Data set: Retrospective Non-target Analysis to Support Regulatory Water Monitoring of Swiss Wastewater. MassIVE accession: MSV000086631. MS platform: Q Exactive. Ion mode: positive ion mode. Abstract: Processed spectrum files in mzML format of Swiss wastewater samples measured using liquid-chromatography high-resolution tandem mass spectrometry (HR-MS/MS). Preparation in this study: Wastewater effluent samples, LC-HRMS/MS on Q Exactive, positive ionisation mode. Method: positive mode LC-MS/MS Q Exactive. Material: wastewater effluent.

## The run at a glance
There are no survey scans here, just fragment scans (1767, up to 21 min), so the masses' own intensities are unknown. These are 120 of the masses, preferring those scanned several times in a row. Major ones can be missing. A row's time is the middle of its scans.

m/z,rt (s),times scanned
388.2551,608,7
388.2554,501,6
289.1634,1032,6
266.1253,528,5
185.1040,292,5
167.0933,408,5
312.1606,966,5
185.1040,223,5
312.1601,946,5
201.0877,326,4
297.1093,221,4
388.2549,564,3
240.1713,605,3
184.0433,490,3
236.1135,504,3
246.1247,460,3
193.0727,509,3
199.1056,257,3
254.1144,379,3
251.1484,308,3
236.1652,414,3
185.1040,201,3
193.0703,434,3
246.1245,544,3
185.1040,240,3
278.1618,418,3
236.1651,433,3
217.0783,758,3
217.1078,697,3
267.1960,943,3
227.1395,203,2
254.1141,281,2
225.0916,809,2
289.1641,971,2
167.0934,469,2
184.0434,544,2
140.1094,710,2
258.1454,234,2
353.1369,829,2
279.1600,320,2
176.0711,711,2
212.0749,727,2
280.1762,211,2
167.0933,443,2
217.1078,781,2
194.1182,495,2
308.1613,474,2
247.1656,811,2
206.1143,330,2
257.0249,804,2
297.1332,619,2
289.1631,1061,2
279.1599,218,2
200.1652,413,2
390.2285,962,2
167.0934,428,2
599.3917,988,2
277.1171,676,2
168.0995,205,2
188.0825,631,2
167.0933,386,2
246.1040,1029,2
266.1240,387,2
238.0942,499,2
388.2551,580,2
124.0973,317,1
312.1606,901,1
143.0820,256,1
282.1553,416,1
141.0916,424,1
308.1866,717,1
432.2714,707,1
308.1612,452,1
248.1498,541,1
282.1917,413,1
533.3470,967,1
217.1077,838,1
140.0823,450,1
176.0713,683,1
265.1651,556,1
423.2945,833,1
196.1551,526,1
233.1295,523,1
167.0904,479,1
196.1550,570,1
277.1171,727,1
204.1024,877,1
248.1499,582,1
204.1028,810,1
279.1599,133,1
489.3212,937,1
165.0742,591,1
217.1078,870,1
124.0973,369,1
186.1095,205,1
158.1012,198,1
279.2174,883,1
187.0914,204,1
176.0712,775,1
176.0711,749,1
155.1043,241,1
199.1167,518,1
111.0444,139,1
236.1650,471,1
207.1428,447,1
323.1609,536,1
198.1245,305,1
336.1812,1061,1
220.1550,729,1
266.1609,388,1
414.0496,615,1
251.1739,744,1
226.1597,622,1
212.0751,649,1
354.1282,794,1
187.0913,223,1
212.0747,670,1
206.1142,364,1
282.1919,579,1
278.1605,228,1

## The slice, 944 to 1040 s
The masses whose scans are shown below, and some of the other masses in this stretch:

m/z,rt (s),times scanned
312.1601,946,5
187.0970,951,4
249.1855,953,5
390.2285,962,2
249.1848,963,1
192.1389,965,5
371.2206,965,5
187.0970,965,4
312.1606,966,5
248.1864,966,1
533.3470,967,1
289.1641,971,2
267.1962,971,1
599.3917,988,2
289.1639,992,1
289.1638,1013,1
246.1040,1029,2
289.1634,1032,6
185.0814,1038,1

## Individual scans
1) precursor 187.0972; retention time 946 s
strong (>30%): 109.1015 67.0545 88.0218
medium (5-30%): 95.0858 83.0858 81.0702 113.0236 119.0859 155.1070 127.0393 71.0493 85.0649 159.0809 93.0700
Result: C9H15O4+; most likely C9H14O4 as [M+H]+. No structure assigned. Confidence 0.88.
Assigned peaks:
127.0393 C6H7O3+ (C3H8O lost)
113.0236 C5H5O3+ (C4H10O lost)
109.1015 C8H13+ (CH2O4 lost)
95.0858 C7H11+ (C2H4O4 lost)
93.0700 C7H9+ (C2H6O4 lost)
85.0649 C5H9O+ (C4H6O3 lost)
83.0858 C6H11+ (C3H4O4 lost)
81.0702 C6H9+ (C3H6O4 lost)
71.0493 C4H7O+ (C5H8O3 lost)
67.0545 C5H7+ (C4H8O4 lost)

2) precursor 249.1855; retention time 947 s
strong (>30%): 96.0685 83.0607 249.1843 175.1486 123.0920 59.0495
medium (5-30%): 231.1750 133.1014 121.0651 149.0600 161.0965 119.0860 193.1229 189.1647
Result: Ion formula C16H25O2+; adduct and structure open. This scan alone may not settle the call. Confidence 0.98.
Assigned peaks:
249.1843 precursor
231.1750 C16H23O+ (H2O lost)
193.1229 C12H17O2+ (C4H8 lost)
189.1647 C14H21+ (C2H4O2 lost)
175.1486 C13H19+ (C3H6O2 lost)
161.0965 C11H13O+ (C5H12O lost)
149.0600 C9H9O2+ (C7H16 lost)
133.1014 C10H13+ (C6H12O2 lost)
121.0651 C8H9O+ (C8H16O lost)
119.0860 C9H11+ (C7H14O2 lost)
59.0495 C3H7O+ (C13H18O lost)

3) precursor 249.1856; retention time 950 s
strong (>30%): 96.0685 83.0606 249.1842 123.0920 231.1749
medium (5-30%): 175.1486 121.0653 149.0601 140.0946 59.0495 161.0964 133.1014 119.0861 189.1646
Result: Ion formula C16H25O2+; adduct and structure open. This scan alone may not settle the call.

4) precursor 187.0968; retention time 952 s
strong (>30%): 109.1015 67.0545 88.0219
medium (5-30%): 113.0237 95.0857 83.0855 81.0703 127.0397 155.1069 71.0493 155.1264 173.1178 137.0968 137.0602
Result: C9H15O4+; most likely C9H14O4 as [M+H]+. No structure assigned. Confidence 0.88.
Assigned peaks:
137.0602 C8H9O2+
127.0397 C6H7O3+ (C3H8O lost)
113.0237 C5H5O3+ (C4H10O lost)
109.1015 C8H13+ (CH2O4 lost)
95.0857 C7H11+ (C2H4O4 lost)
83.0855 C6H11+ (C3H4O4 lost)
81.0703 C6H9+ (C3H6O4 lost)
71.0493 C4H7O+ (C5H8O3 lost)
67.0545 C5H7+ (C4H8O4 lost)

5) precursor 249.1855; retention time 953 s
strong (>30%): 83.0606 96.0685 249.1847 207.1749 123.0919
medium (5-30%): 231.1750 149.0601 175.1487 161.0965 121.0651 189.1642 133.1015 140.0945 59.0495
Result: Ion formula C16H25O2+; adduct and structure open. This scan alone may not settle the call.

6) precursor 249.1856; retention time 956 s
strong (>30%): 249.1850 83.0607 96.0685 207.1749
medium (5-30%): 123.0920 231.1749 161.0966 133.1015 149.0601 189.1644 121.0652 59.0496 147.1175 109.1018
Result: C16H25O2+; most likely C16H24O2 as [M+H]+. No structure assigned. This scan alone may not settle the call. Confidence 0.79.
Assigned peaks:
249.1850 precursor
231.1749 C16H23O+ (H2O lost)
207.1749 C14H23O+ (C2H2O lost)
189.1644 C14H21+ (C2H4O2 lost)
161.0966 C11H13O+ (C5H12O lost)
149.0601 C9H9O2+ (C7H16 lost)
147.1175 C11H15+ (C5H10O2 lost)
133.1015 C10H13+ (C6H12O2 lost)
121.0652 C8H9O+ (C8H16O lost)
109.1018 C8H13+ (C8H12O2 lost)
59.0496 C3H7O+ (C13H18O lost)

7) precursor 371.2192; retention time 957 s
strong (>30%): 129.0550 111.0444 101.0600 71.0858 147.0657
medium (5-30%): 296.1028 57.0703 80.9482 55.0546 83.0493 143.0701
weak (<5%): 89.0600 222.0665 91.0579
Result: Tentative formulas, best first: C18H31N2O6+ 0.40; C16H36O7P+ 0.10. Small ions: 147.0657 C6H11O4+, 129.0550 C6H9O3+, 111.0444 C6H7O2+, 101.0600 C5H9O2+, 83.0493 C5H7O+, 71.0858 C5H11+, 57.0703 C4H9+, 55.0546 C4H7+.

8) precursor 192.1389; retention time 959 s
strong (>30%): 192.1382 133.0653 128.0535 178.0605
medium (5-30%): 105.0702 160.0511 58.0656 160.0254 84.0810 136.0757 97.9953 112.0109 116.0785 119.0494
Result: Ion formula C12H18NO+; adduct and structure open.

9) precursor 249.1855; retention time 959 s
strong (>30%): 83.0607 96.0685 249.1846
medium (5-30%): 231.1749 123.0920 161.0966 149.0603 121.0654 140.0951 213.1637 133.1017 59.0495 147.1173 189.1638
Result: Ion formula C16H25O2+; adduct and structure open. This scan alone may not settle the call.

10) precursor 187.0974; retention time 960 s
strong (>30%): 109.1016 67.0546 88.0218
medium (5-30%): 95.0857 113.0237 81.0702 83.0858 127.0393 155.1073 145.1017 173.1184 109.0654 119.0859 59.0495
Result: C9H15O4+; most likely C9H14O4 as [M+H]+. No structure assigned. Confidence 0.88.
Assigned peaks:
127.0393 C6H7O3+ (C3H8O lost)
113.0237 C5H5O3+ (C4H10O lost)
109.1016 C8H13+ (CH2O4 lost)
109.0654 C7H9O+ (C2H6O3 lost)
95.0857 C7H11+ (C2H4O4 lost)
83.0858 C6H11+ (C3H4O4 lost)
81.0702 C6H9+ (C3H6O4 lost)
67.0546 C5H7+ (C4H8O4 lost)
59.0495 C3H7O+ (C6H8O3 lost)

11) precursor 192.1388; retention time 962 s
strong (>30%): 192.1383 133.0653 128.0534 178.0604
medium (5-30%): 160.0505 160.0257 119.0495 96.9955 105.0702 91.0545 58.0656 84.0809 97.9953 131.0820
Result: Ion formula C12H18NO+; adduct and structure open.

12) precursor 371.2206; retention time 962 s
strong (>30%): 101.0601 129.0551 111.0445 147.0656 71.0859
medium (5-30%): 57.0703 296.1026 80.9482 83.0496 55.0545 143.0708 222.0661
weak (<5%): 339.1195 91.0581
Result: Tentative formulas, best first: C16H36O7P+ 0.63; C21H32NaO4+ 0.12. The first would be C16H35O7P as [M+H]+. Under C16H36O7P+: assigned ions: 147.0656 C6H11O4+, 143.0708 C7H11O3+, 129.0551 C6H9O3+, 111.0445 C6H7O2+, 101.0601 C5H9O2+, 83.0496 C5H7O+, 71.0859 C5H11+, 57.0703 C4H9+, 55.0545 C4H7+.

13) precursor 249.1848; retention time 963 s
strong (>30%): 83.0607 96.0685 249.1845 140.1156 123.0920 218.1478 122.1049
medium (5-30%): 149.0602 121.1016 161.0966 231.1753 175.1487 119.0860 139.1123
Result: C16H25O2+; most likely C16H24O2 as [M+H]+. No structure assigned.

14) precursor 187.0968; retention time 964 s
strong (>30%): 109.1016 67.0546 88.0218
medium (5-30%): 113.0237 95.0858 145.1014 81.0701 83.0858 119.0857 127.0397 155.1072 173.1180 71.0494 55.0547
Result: C9H15O4+; most likely C9H14O4 as [M+H]+. No structure assigned. Confidence 0.88.
Assigned peaks:
127.0397 C6H7O3+ (C3H8O lost)
113.0237 C5H5O3+ (C4H10O lost)
109.1016 C8H13+ (CH2O4 lost)
95.0858 C7H11+ (C2H4O4 lost)
83.0858 C6H11+ (C3H4O4 lost)
81.0701 C6H9+ (C3H6O4 lost)
71.0494 C4H7O+ (C5H8O3 lost)
67.0546 C5H7+ (C4H8O4 lost)
55.0547 C4H7+ (C5H8O4 lost)

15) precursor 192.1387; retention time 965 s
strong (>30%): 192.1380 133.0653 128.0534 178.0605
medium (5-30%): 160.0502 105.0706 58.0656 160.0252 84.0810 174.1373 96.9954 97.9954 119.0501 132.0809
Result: Ion formula C12H18NO+; adduct and structure open.

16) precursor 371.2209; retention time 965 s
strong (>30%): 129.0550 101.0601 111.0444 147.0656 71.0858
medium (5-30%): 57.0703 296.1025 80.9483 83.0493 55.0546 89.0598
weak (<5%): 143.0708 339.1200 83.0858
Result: Tentative formulas, best first: C16H36O7P+ 0.23. Small ions: 147.0656 C6H11O4+, 129.0550 C6H9O3+, 111.0444 C6H7O2+, 101.0601 C5H9O2+, 89.0598 C4H9O2+, 83.0493 C5H7O+, 71.0858 C5H11+, 57.0703 C4H9+, 55.0546 C4H7+.

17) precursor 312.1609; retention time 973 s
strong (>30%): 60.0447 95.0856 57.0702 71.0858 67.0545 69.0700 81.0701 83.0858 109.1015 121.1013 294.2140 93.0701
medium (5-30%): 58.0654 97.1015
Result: Ion formula C19H22NO3+; adduct and structure open. Confidence 0.96.
Assigned peaks:
121.1013 C9H13+ (C10H9NO3 lost)
109.1015 C8H13+
97.1015 C7H13+
95.0856 C7H11+
93.0701 C7H9+
83.0858 C6H11+
81.0701 C6H9+
71.0858 C5H11+
69.0700 C5H9+
67.0545 C5H7+
60.0447 C2H6NO+
58.0654 C3H8N+
57.0702 C4H9+

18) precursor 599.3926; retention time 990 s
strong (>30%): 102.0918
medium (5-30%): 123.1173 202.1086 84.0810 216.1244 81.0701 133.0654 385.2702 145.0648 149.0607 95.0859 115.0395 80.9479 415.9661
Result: Small ions: 123.1173 C9H15+, 115.0395 C5H7O3+, 102.0918 C5H12NO+, 95.0859 C7H11+, 84.0810 C5H10N+, 81.0701 C6H9+.

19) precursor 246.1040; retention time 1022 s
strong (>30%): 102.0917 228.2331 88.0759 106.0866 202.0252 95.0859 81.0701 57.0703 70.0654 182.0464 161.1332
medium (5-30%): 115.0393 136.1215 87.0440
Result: Small ions: 87.0440 C4H7O2+, 81.0701 C6H9+.

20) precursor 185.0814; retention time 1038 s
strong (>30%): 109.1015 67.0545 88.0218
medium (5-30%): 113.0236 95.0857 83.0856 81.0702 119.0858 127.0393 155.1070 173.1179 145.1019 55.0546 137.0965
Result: Ion formula C9H13O4+; adduct and structure open. Confidence 0.95.
Assigned peaks:
127.0393 C6H7O3+ (C3H6O lost)
113.0236 C5H5O3+ (C4H8O lost)
95.0857 C7H11+ (C2H2O4 lost)
83.0856 C6H11+ (C3H2O4 lost)
81.0702 C6H9+ (C3H4O4 lost)
67.0545 C5H7+ (C4H6O4 lost)
55.0546 C4H7+ (C5H6O4 lost)

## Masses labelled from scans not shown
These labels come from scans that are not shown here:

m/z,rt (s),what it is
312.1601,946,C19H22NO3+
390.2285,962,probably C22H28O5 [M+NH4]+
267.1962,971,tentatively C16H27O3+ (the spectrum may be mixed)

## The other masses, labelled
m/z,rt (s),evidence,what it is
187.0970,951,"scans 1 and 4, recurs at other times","probably C9H14O4 [M+H]+ (perhaps background, or a peak's tail)"
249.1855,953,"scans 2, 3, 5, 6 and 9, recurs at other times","probably C16H24O2 [M+H]+ (perhaps background, or a peak's tail)"
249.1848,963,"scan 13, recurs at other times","probably C16H24O2 [M+H]+ (perhaps background, or a peak's tail)"
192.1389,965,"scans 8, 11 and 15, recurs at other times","probably C12H18NO+ (perhaps background, or a peak's tail)"
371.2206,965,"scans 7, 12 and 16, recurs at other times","unknown (perhaps background, or a peak's tail)"
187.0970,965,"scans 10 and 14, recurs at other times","probably C9H14O4 [M+H]+ (perhaps background, or a peak's tail)"
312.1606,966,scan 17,C19H22NO3+
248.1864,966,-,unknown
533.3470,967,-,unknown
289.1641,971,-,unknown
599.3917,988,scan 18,unknown
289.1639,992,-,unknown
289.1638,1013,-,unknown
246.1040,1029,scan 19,unknown
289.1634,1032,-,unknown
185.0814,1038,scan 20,C9H13O4+